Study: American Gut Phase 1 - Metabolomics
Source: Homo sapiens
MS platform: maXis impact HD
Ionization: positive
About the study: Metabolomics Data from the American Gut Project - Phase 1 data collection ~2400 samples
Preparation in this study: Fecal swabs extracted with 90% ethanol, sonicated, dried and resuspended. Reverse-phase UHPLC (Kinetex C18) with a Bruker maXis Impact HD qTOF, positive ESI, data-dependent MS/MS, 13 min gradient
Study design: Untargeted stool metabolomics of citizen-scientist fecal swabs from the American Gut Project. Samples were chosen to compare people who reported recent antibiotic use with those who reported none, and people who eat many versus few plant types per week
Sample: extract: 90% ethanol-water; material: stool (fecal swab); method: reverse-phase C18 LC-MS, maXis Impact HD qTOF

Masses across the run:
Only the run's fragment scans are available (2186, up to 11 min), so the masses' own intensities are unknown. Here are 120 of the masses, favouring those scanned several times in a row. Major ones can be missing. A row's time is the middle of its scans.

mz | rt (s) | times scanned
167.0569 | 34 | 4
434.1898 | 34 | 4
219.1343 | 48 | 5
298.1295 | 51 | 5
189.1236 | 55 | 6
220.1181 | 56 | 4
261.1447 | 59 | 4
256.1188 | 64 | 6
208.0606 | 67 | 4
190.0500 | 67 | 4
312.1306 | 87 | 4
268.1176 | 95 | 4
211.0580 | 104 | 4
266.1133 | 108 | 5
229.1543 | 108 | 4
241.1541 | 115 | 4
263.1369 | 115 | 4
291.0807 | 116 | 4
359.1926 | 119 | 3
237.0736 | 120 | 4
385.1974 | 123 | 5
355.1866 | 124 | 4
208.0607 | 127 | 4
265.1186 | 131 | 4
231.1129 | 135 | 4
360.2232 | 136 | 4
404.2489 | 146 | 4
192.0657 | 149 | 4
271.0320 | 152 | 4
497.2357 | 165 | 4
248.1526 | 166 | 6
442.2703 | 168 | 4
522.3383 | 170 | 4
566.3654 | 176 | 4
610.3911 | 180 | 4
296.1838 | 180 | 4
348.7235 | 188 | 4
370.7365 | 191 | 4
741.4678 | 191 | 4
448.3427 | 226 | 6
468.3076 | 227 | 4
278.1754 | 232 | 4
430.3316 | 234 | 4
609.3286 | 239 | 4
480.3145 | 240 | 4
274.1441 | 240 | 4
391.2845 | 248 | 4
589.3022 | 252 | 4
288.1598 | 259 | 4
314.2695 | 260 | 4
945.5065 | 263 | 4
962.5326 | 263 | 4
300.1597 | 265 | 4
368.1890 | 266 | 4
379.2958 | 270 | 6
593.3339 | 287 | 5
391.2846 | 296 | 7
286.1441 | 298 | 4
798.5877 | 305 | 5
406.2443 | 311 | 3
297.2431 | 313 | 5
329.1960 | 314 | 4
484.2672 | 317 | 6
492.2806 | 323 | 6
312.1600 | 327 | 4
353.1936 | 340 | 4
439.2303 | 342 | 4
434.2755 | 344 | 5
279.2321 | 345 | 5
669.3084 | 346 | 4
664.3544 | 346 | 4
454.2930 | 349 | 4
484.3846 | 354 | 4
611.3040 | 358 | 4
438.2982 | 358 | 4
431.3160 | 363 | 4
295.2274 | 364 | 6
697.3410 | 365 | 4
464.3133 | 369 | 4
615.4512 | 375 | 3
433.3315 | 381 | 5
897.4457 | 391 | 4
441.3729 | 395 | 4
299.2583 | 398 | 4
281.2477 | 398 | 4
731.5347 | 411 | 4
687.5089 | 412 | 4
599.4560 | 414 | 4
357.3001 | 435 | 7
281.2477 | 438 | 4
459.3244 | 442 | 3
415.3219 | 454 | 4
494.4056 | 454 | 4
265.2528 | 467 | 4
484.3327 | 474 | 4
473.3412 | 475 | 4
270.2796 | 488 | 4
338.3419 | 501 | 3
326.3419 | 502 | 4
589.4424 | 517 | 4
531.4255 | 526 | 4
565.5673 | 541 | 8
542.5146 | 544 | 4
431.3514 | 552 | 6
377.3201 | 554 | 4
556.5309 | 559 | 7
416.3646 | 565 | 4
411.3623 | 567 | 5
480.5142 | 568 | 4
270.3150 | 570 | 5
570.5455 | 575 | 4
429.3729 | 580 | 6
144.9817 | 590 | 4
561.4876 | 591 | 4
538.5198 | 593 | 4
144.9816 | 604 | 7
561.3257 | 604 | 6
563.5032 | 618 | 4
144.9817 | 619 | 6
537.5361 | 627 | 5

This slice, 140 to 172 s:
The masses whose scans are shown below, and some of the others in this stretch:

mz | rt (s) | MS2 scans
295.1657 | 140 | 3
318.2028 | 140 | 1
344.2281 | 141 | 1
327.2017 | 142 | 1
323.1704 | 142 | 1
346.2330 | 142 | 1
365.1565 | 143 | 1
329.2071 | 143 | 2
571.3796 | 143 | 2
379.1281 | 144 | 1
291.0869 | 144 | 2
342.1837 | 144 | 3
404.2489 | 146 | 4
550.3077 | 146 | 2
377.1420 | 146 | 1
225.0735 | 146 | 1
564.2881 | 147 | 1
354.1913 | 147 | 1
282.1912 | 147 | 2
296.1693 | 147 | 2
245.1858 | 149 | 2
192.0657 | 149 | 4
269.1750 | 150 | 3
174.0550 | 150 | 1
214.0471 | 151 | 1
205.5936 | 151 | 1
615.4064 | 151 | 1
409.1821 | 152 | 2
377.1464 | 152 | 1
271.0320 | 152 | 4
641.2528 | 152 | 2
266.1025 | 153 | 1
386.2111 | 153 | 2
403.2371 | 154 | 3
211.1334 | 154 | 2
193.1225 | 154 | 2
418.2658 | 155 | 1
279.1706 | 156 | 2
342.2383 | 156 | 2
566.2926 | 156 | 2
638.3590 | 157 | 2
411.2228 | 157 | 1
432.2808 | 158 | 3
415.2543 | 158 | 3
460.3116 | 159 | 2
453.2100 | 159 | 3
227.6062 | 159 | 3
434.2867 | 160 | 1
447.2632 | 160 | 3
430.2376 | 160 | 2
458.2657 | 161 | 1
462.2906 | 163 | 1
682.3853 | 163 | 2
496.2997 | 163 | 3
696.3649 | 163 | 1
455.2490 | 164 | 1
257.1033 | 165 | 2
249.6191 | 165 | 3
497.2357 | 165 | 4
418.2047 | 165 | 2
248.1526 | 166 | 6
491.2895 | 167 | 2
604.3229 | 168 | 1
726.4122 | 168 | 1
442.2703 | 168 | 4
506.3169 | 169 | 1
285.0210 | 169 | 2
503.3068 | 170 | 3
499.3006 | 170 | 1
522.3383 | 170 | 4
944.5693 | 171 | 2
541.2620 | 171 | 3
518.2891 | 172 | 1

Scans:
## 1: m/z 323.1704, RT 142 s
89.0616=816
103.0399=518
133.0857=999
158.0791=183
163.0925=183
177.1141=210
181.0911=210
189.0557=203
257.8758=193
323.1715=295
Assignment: Small ions: 133.0857 C6H13O3+. Possible markers: 133.0857 (polyethylene glycol unit).

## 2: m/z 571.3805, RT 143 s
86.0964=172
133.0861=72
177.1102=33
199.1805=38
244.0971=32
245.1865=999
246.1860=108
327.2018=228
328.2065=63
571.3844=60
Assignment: Small ions: 133.0861 C6H13O3+, 86.0964 C5H12N+. Possible markers: 86.0964 (leucine or isoleucine immonium).

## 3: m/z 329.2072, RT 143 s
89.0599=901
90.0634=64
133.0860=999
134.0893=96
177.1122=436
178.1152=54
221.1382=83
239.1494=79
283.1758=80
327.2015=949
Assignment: Small ions: 133.0860 C6H13O3+, 89.0599 C4H9O2+. Possible markers: 133.0860 (polyethylene glycol unit), 89.0599 (polyethylene glycol unit).

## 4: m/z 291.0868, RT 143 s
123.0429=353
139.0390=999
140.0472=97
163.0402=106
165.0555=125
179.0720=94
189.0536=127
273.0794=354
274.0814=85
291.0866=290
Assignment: Ion C15H15O6+, likely [M+H]+ of C15H14O6; structure open. Class: Flavonoids.
Peaks:
  139.0390 C7H7O3+
  165.0555 C9H9O3+
  291.0866 C15H15O6+ precursor
Ranked candidates for C15H14O6 [M+H]+:
  epicatechin, Oc1cc(O)c2c(c1)OC(c1ccc(O)c(O)c1)C(O)C2: 36%
  2-(2,3-dihydroxyphenyl)-3,4-dihydro-2H-chromene-3,5,7-triol, Oc1cc(O)c2c(c1)OC(c1cccc(O)c1O)C(O)C2: 12%
  3`,4,4`,5,7-Pentahydroxyflavan, Oc1cc(O)c2c(c1)OC(c1ccc(O)c(O)c1)CC2O: 5%
  other: 47%

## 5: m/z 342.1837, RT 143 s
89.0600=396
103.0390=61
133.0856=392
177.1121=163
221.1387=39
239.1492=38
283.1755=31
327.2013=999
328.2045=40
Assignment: Likely magnesium adduct ion: MgC18H28N3S+.

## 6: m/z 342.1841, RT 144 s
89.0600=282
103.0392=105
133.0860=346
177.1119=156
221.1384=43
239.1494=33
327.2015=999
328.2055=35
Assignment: Likely magnesium adduct ion: MgC18H28N3S+.

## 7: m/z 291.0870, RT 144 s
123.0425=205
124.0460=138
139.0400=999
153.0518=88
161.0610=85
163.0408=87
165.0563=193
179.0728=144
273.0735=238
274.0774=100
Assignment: The ion is C15H15O6+.

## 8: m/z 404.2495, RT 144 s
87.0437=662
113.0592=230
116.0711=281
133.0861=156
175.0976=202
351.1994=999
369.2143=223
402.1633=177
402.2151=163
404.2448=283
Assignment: Small ions: 133.0861 C6H13O3+, 116.0711 C5H10NO2+, 87.0437 C4H7O2+. Possible markers: 133.0861 (polyethylene glycol unit).

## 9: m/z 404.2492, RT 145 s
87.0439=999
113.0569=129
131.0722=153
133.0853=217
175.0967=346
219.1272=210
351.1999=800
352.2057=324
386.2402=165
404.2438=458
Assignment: Small ions: 87.0439 C4H7O2+.

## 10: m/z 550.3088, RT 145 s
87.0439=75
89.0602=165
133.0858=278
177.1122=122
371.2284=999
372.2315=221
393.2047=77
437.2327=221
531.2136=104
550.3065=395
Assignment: Ion C22H48NO14+, likely [M+NH4]+ of C22H44O14; structure open. Class: Organooxygen compounds. This scan alone may not settle the call.
Peaks:
  87.0439 C4H7O2+
  89.0602 C4H9O2+
  133.0858 C6H13O3+
  177.1122 C8H17O4+
  371.2284 C16H35O9+
  550.3065 C22H48NO14+ precursor
Ranked candidates for C22H44O14 [M+NH4]+:
  OCCOCCOCCOCCOCCOCCOCCOCCOC1OC(CO)C(O)C(O)C1O (in silico): 16%
  other: 84%

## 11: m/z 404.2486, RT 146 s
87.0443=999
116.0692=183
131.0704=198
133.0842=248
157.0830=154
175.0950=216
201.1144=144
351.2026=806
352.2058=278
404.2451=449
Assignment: Small ions: 131.0704 C6H11O3+, 87.0443 C4H7O2+.

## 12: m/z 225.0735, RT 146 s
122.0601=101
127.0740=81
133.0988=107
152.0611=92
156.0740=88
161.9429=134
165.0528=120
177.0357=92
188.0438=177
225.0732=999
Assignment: Neutral losses: C2H4O2 to 165.0528. Small ions: 122.0601 C7H8NO+.

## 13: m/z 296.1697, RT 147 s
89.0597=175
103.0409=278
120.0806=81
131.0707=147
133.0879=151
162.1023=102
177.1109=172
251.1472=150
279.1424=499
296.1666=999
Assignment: Neutral losses: NH3 to 279.1424, CH3NO to 251.1472. Small ions: 162.1023 C9H12N3+, 131.0707 C6H11O3+, 120.0806 C8H10N+, 89.0597 C4H9O2+. Possible markers: 120.0806 (phenylalanine immonium), 89.0597 (polyethylene glycol unit).

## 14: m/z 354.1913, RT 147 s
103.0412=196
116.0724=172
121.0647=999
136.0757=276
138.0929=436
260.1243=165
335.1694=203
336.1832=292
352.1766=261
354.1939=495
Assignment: Small ions: 136.0757 C8H10NO+, 121.0647 C8H9O+. Possible markers: 136.0757 (tyrosine immonium).

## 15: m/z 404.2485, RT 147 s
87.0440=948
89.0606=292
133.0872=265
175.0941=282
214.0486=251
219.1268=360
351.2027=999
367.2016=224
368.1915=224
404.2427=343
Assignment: Small ions: 87.0440 C4H7O2+.

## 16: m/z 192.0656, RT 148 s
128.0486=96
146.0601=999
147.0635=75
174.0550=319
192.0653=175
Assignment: Likely (2-oxo-2,3-dihydro-1H-indol-3-yl)acetic acid, O=C(O)CC1C(O)=Nc2ccccc21 (C10H9NO3, [M+H]+). Class: Indoles and derivatives.
Peaks:
  128.0486 C9H6N+ (CH2O2 + H2O lost)
  146.0601 C9H8NO+ (CH2O2 lost)
  174.0550 C10H8NO2+ (H2O lost)
  192.0653 C10H10NO3+ precursor
Ranked candidates for C10H9NO3 [M+H]+:
  (2-oxo-2,3-dihydro-1H-indol-3-yl)acetic acid, O=C(O)CC1C(O)=Nc2ccccc21: 78%
  4-hydroxy-1,2-dihydroquinoline-2-carboxylic acid, O=C(O)C1C=C(O)c2ccccc2N1: 3%
  other: 19%

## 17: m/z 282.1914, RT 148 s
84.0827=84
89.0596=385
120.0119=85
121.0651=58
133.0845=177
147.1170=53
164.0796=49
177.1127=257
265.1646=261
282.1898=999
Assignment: Best ion formula, uncertain: C12H28NO6+.
Peaks:
  89.0596 C4H9O2+
  121.0651 C8H9O+
  147.1170 C11H15+
  177.1127 C8H17O4+
  265.1646 C12H25O6+ (NH3 lost)
  282.1898 C12H28NO6+ precursor

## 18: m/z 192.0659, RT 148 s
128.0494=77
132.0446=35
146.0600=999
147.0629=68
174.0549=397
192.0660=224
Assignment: Likely (2-oxo-2,3-dihydro-1H-indol-3-yl)acetic acid, O=C(O)CC1C(O)=Nc2ccccc21 (C10H9NO3, [M+H]+). Class: Indoles and derivatives.
Peaks:
  128.0494 C9H6N+ (CH2O2 + H2O lost)
  146.0600 C9H8NO+ (CH2O2 lost)
  174.0549 C10H8NO2+ (H2O lost)
  192.0660 C10H10NO3+ precursor
Ranked candidates for C10H9NO3 [M+H]+:
  (2-oxo-2,3-dihydro-1H-indol-3-yl)acetic acid, O=C(O)CC1C(O)=Nc2ccccc21: 78%
  4-hydroxy-1,2-dihydroquinoline-2-carboxylic acid, O=C(O)C1C=C(O)c2ccccc2N1: 3%
  other: 19%

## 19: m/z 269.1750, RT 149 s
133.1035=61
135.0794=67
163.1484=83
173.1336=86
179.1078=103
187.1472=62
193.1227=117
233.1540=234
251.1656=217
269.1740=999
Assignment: The ion is C15H25O4+. This scan alone may not settle the call.
Peaks:
  163.1484 C12H19+
  193.1227 C12H17O2+ (C3H8O2 lost)
  233.1540 C15H21O2+ (2 H2O lost)
  269.1740 C15H25O4+ precursor

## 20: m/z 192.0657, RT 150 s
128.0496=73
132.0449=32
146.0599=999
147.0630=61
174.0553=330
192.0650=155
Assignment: Likely (2-oxo-2,3-dihydro-1H-indol-3-yl)acetic acid, O=C(O)CC1C(O)=Nc2ccccc21 (C10H9NO3, [M+H]+). Class: Indoles and derivatives.
Peaks:
  128.0496 C9H6N+ (CH2O2 + H2O lost)
  146.0599 C9H8NO+ (CH2O2 lost)
  174.0553 C10H8NO2+ (H2O lost)
  192.0650 C10H10NO3+ precursor
Ranked candidates for C10H9NO3 [M+H]+:
  (2-oxo-2,3-dihydro-1H-indol-3-yl)acetic acid, O=C(O)CC1C(O)=Nc2ccccc21: 78%
  4-hydroxy-1,2-dihydroquinoline-2-carboxylic acid, O=C(O)C1C=C(O)c2ccccc2N1: 3%
  other: 19%

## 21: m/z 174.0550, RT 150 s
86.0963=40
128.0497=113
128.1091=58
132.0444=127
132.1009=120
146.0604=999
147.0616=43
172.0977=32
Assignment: Comes out with scan 16, and together they fit one molecule, C10H9NO3, as [M+H]+ there and [M+H-H2O]+ here. So this ion is probably C10H8NO2+.
Peaks:
  128.0497 C9H6N+ (CH2O2 lost)
  132.0444 C8H6NO+ (C2H2O lost)
  146.0604 C9H8NO+ (CO lost)
Ranked candidates:
  N-Phenylmaleimide, O=C1C=CC(=O)N1c1ccccc1 as [M+H]+: 8%
  (2-oxo-2,3-dihydro-1H-indol-3-yl)acetic acid, O=C(O)CC1C(O)=Nc2ccccc21 as [M+H-H2O]+: 5%
  other: 87%

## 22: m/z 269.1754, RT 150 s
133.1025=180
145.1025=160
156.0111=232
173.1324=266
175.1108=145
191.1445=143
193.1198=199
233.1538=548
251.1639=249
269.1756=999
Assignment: Neutral losses: H2O to 251.1639, 2 H2O to 233.1538.

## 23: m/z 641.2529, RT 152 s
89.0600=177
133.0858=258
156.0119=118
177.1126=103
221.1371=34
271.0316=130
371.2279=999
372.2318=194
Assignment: Small ions: 133.0858 C6H13O3+, 89.0600 C4H9O2+. Possible markers: 133.0858 (polyethylene glycol unit), 89.0600 (polyethylene glycol unit).

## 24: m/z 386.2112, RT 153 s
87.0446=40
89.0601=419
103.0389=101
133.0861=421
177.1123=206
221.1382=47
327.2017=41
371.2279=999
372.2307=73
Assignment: Likely magnesium adduct ion: MgC13H34N2O9+. This scan alone may not settle the call.

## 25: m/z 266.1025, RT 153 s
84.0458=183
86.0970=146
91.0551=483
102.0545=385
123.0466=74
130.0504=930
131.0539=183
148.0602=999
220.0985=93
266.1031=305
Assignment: Likely N-Phenylacetylglutamic acid, O=C(O)CCC(NC(=O)Cc1ccccc1)C(=O)O (C13H15NO5, [M+H]+). Class: Carboxylic acids and derivatives.
Peaks:
  86.0970 C5H12N+
  91.0551 C7H7+ benzyl/tropylium
  102.0545 C4H8NO2+
  130.0504 C5H8NO3+
  148.0602 C5H10NO4+ (*NC(CCC(=O)O)C(=O)O)
  266.1031 C13H16NO5+ precursor
Ranked candidates for C13H15NO5 [M+H]+:
  N-Phenylacetylglutamic acid, O=C(O)CCC(NC(=O)Cc1ccccc1)C(=O)O: 81%
  other: 19%

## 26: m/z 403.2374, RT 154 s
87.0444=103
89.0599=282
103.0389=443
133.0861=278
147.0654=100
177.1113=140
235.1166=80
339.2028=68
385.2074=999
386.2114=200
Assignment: Likely magnesium adduct ion: MgC14H36N4O6Na+.

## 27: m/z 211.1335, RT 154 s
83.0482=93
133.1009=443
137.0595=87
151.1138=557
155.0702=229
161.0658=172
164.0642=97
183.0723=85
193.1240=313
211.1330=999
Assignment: The ion is C12H19O3+.

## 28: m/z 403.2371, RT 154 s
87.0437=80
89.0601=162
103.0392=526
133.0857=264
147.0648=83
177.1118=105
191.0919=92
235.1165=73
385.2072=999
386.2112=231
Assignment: Likely magnesium adduct ion: MgC14H36N4O6Na+.

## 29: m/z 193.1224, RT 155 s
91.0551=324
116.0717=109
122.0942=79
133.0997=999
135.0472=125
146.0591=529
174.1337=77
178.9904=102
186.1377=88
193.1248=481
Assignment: Ion C12H17O2+, likely [M+H]+ of C12H16O2; structure open.

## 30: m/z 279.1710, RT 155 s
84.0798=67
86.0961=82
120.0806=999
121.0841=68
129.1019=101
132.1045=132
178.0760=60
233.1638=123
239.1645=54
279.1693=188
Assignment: Ion C15H23N2O3+, likely [M+H]+ of C15H22N2O3; structure open. Class: Carboxylic acids and derivatives.
Peaks:
  84.0798 C5H10N+
  86.0961 C5H12N+
  120.0806 C8H10N+
  129.1019 C6H13N2O+
  239.1645 C14H23O3+ (CN2 lost)
  279.1693 C15H23N2O3+ precursor

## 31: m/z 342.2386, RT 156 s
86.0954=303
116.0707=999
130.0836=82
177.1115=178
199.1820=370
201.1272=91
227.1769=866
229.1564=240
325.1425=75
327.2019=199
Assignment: Ion C17H32N3O4+, likely [M+H]+ of C17H31N3O4; structure open.

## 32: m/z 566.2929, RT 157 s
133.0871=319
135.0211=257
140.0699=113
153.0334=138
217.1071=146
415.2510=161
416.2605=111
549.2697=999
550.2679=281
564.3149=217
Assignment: No annotation.

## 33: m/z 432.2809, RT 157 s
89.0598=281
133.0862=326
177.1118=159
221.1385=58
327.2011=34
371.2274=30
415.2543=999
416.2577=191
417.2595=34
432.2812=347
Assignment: Likely Nonaethylene glycol, OCCOCCOCCOCCOCCOCCOCCOCCOCCO (C18H38O10, [M+NH4]+). Class: Organooxygen compounds.
Peaks:
  89.0598 C4H9O2+ (*CCOCCO)
  133.0862 C6H13O3+ (*CCOCCOCCO)
  177.1118 C8H17O4+ (*CCOCCOCCOCCO)
  221.1385 C10H21O5+ (*CCOCCOCCOCCOCCO)
  415.2543 C18H39O10+ (NH3 lost)
  432.2812 C18H42NO10+ precursor
Ranked candidates for C18H38O10 [M+NH4]+:
  Nonaethylene glycol, OCCOCCOCCOCCOCCOCCOCCOCCOCCO: 87%
  other: 13%

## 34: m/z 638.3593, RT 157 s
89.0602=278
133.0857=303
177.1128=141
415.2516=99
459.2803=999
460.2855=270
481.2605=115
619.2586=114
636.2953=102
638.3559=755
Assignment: Ion C26H56NO16+, likely [M+NH4]+ of C26H52O16; structure open. This scan alone may not settle the call.
Peaks:
  89.0602 C4H9O2+
  133.0857 C6H13O3+
  177.1128 C8H17O4+
  459.2803 C20H43O11+
  638.3559 C26H56NO16+ precursor
Ranked candidates for C26H52O16 [M+NH4]+:
  OCCOCCOCCOCCOCCOCCOCCOCCOCCOCCOC1OC(CO)C(O)C(O)C1O (in silico): 15%
  other: 85%

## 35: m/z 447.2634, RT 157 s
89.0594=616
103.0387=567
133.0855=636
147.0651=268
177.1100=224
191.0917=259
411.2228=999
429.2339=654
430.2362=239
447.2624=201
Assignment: Small ions: 147.0651 C6H11O4+, 103.0387 C4H7O3+, 89.0594 C4H9O2+. Possible markers: 89.0594 (polyethylene glycol unit).

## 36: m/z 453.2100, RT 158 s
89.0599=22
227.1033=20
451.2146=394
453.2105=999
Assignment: Comes out with scan 33, and together they fit one molecule, C18H38O10, as [M+NH4]+ there and [M+K]+ here. The ion is then C18H38KO10+.

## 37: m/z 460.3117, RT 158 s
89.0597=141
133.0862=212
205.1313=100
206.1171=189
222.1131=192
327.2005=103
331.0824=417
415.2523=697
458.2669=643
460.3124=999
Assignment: Small ions: 133.0862 C6H13O3+, 89.0597 C4H9O2+. Possible markers: 133.0862 (polyethylene glycol unit), 89.0597 (polyethylene glycol unit).

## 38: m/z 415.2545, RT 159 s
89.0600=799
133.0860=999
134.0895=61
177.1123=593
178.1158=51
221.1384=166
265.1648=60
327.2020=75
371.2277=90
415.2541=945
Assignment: Comes out with scan 33, and together they fit one molecule, C18H38O10, as [M+NH4]+ there and [M+H]+ here. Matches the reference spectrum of Nonaethylene glycol. Formula C18H38O10, ion [M+H]+, structure C(COCCO)OCCOCCOCCOCCOCCOCCOCCO. Class: Organic oxygen compounds > Organooxygen compounds.
Peaks:
  89.0600 C4H9O2+ (*CCOCCO)
  133.0860 C6H13O3+ (*CCOCCOCCO)
  177.1123 C8H17O4+ (*CCOCCOCCOCCO)
  221.1384 C10H21O5+ (*CCOCCOCCOCCOCCO)
  265.1648 C12H25O6+ (*CCOCCOCCOCCOCCOCCO)
  327.2020 C14H31O8+ (*OCCOCCOCCOCCOCCOCCOCCO)
  371.2277 C16H35O9+ (C2H4O lost)
  415.2541 C18H39O10+ precursor

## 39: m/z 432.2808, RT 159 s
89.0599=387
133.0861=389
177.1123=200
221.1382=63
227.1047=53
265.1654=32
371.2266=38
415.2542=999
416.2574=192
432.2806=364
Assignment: Likely Nonaethylene glycol, OCCOCCOCCOCCOCCOCCOCCOCCOCCO (C18H38O10, [M+NH4]+). Class: Organooxygen compounds.
Peaks:
  89.0599 C4H9O2+ (*CCOCCO)
  133.0861 C6H13O3+ (*CCOCCOCCO)
  177.1123 C8H17O4+ (*CCOCCOCCOCCO)
  221.1382 C10H21O5+ (*CCOCCOCCOCCOCCO)
  415.2542 C18H39O10+ (NH3 lost)
  432.2806 C18H42NO10+ precursor
Ranked candidates for C18H38O10 [M+NH4]+:
  Nonaethylene glycol, OCCOCCOCCOCCOCCOCCOCCOCCOCCO: 87%
  other: 13%

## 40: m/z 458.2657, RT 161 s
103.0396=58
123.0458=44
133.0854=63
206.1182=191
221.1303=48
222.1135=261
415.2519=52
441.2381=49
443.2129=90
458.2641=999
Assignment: Small ions: 103.0396 C4H7O3+.

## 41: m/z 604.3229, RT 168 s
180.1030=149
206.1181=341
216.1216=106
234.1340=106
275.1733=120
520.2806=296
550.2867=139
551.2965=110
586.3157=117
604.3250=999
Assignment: No confident match or formula.

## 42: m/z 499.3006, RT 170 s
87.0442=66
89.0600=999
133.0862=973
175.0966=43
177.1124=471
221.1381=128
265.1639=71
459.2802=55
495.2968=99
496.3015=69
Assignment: Small ions: 133.0862 C6H13O3+, 89.0600 C4H9O2+, 87.0442 C4H7O2+. Possible markers: 133.0862 (polyethylene glycol unit), 89.0600 (polyethylene glycol unit). Formula candidates: C25H43N2O8+, score 0.15.

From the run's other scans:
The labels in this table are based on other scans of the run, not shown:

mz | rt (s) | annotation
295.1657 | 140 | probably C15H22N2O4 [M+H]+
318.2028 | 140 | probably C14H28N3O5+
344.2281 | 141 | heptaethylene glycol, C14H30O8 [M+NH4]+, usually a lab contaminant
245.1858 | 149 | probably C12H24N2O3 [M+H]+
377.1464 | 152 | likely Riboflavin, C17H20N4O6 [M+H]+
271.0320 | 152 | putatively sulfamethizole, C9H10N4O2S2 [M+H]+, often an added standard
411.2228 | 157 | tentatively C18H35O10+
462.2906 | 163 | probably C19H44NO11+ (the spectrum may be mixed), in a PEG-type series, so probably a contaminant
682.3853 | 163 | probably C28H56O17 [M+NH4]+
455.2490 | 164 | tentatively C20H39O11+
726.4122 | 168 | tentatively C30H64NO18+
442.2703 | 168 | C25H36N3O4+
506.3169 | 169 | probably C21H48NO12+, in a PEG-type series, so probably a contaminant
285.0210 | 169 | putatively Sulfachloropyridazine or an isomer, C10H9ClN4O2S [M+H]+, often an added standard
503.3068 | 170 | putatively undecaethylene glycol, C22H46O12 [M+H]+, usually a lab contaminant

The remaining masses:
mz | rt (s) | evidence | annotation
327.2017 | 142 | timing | probably [M+H]+ of the molecule that gives 344.2281 (heptaethylene glycol), usually a lab contaminant
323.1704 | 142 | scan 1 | unknown
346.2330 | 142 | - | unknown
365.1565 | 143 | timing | probably [M+K]+ of the molecule that gives 344.2281 (heptaethylene glycol), usually a lab contaminant
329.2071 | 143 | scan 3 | unknown
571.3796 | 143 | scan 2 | unknown
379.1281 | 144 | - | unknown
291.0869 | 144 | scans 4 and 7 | probably C15H14O6 [M+H]+
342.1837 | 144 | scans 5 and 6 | probably a magnesium adduct ion
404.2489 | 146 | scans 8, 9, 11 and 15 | unknown
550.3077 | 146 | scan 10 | probably C22H44O14 [M+NH4]+
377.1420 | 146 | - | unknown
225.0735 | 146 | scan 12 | unknown
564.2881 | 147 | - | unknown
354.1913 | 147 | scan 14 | unknown
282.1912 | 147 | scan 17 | tentatively C12H28NO6+
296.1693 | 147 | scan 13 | unknown
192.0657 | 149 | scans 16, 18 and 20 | likely (2-oxo-2,3-dihydro-1H-indol-3-yl)acetic acid, C10H9NO3 [M+H]+
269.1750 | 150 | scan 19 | probably C15H25O4+
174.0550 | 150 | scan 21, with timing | probably [M+H-H2O]+ of the molecule that gives 192.0657 (likely (2-oxo-2,3-dihydro-1H-indol-3-yl)acetic acid)
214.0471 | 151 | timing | probably [M+Na]+ of the molecule that gives 192.0657 (likely (2-oxo-2,3-dihydro-1H-indol-3-yl)acetic acid)
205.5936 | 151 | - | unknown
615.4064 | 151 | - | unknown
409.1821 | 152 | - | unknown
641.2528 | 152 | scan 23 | unknown
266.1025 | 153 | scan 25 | likely N-Phenylacetylglutamic acid, C13H15NO5 [M+H]+
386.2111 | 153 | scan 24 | probably a magnesium adduct ion
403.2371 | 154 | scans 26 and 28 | probably a magnesium adduct ion
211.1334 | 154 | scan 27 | probably C12H19O3+
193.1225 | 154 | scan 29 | probably C12H16O2 [M+H]+
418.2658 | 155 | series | probably an ethoxylated polymer, one of a series with steps of C2H4O
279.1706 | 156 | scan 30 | probably C15H22N2O3 [M+H]+
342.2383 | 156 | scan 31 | probably C17H31N3O4 [M+H]+
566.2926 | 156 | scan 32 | unknown
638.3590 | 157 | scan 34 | probably C26H52O16 [M+NH4]+
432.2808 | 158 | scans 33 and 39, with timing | probably [M+NH4]+ of the molecule that gives 415.2543 (putatively Nonaethylene glycol), usually a lab contaminant
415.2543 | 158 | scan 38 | putatively Nonaethylene glycol, C18H38O10 [M+H]+, usually a lab contaminant
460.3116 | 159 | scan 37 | unknown
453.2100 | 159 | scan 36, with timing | probably [M+K]+ of the molecule that gives 415.2543 (putatively Nonaethylene glycol), usually a lab contaminant
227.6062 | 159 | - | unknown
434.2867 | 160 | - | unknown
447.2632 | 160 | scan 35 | unknown
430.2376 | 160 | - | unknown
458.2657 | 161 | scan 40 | unknown
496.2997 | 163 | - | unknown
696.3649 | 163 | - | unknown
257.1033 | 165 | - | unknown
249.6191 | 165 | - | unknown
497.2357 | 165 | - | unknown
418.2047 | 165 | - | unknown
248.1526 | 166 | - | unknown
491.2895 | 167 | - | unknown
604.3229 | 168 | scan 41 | unknown
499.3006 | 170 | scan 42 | unknown
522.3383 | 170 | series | probably an ethoxylated polymer, one of a series with steps of C2H4O
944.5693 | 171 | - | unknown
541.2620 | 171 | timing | probably [M+K]+ of the molecule that gives 503.3068 (putatively undecaethylene glycol), usually a lab contaminant
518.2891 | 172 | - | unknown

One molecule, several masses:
- At 141 s, 3 masses probably come from one molecule, heptaethylene glycol (C14H30O8), usually a lab contaminant: 344.2281 [M+NH4]+, 327.2017 [M+H]+ and 365.1565 [M+K]+.
- At 149 s, 3 masses probably come from one molecule, likely (2-oxo-2,3-dihydro-1H-indol-3-yl)acetic acid (C10H9NO3): 192.0657 [M+H]+, 214.0471 [M+Na]+ and 174.0550 [M+H-H2O]+.
- At 158 s, 3 masses probably come from one molecule, putatively Nonaethylene glycol (C18H38O10), usually a lab contaminant: 415.2543 [M+H]+, 432.2808 [M+NH4]+ and 453.2100 [M+K]+.
- At 170 s, 2 masses probably come from one molecule, putatively undecaethylene glycol (C22H46O12), usually a lab contaminant: 503.3068 [M+H]+ and 541.2620 [M+K]+.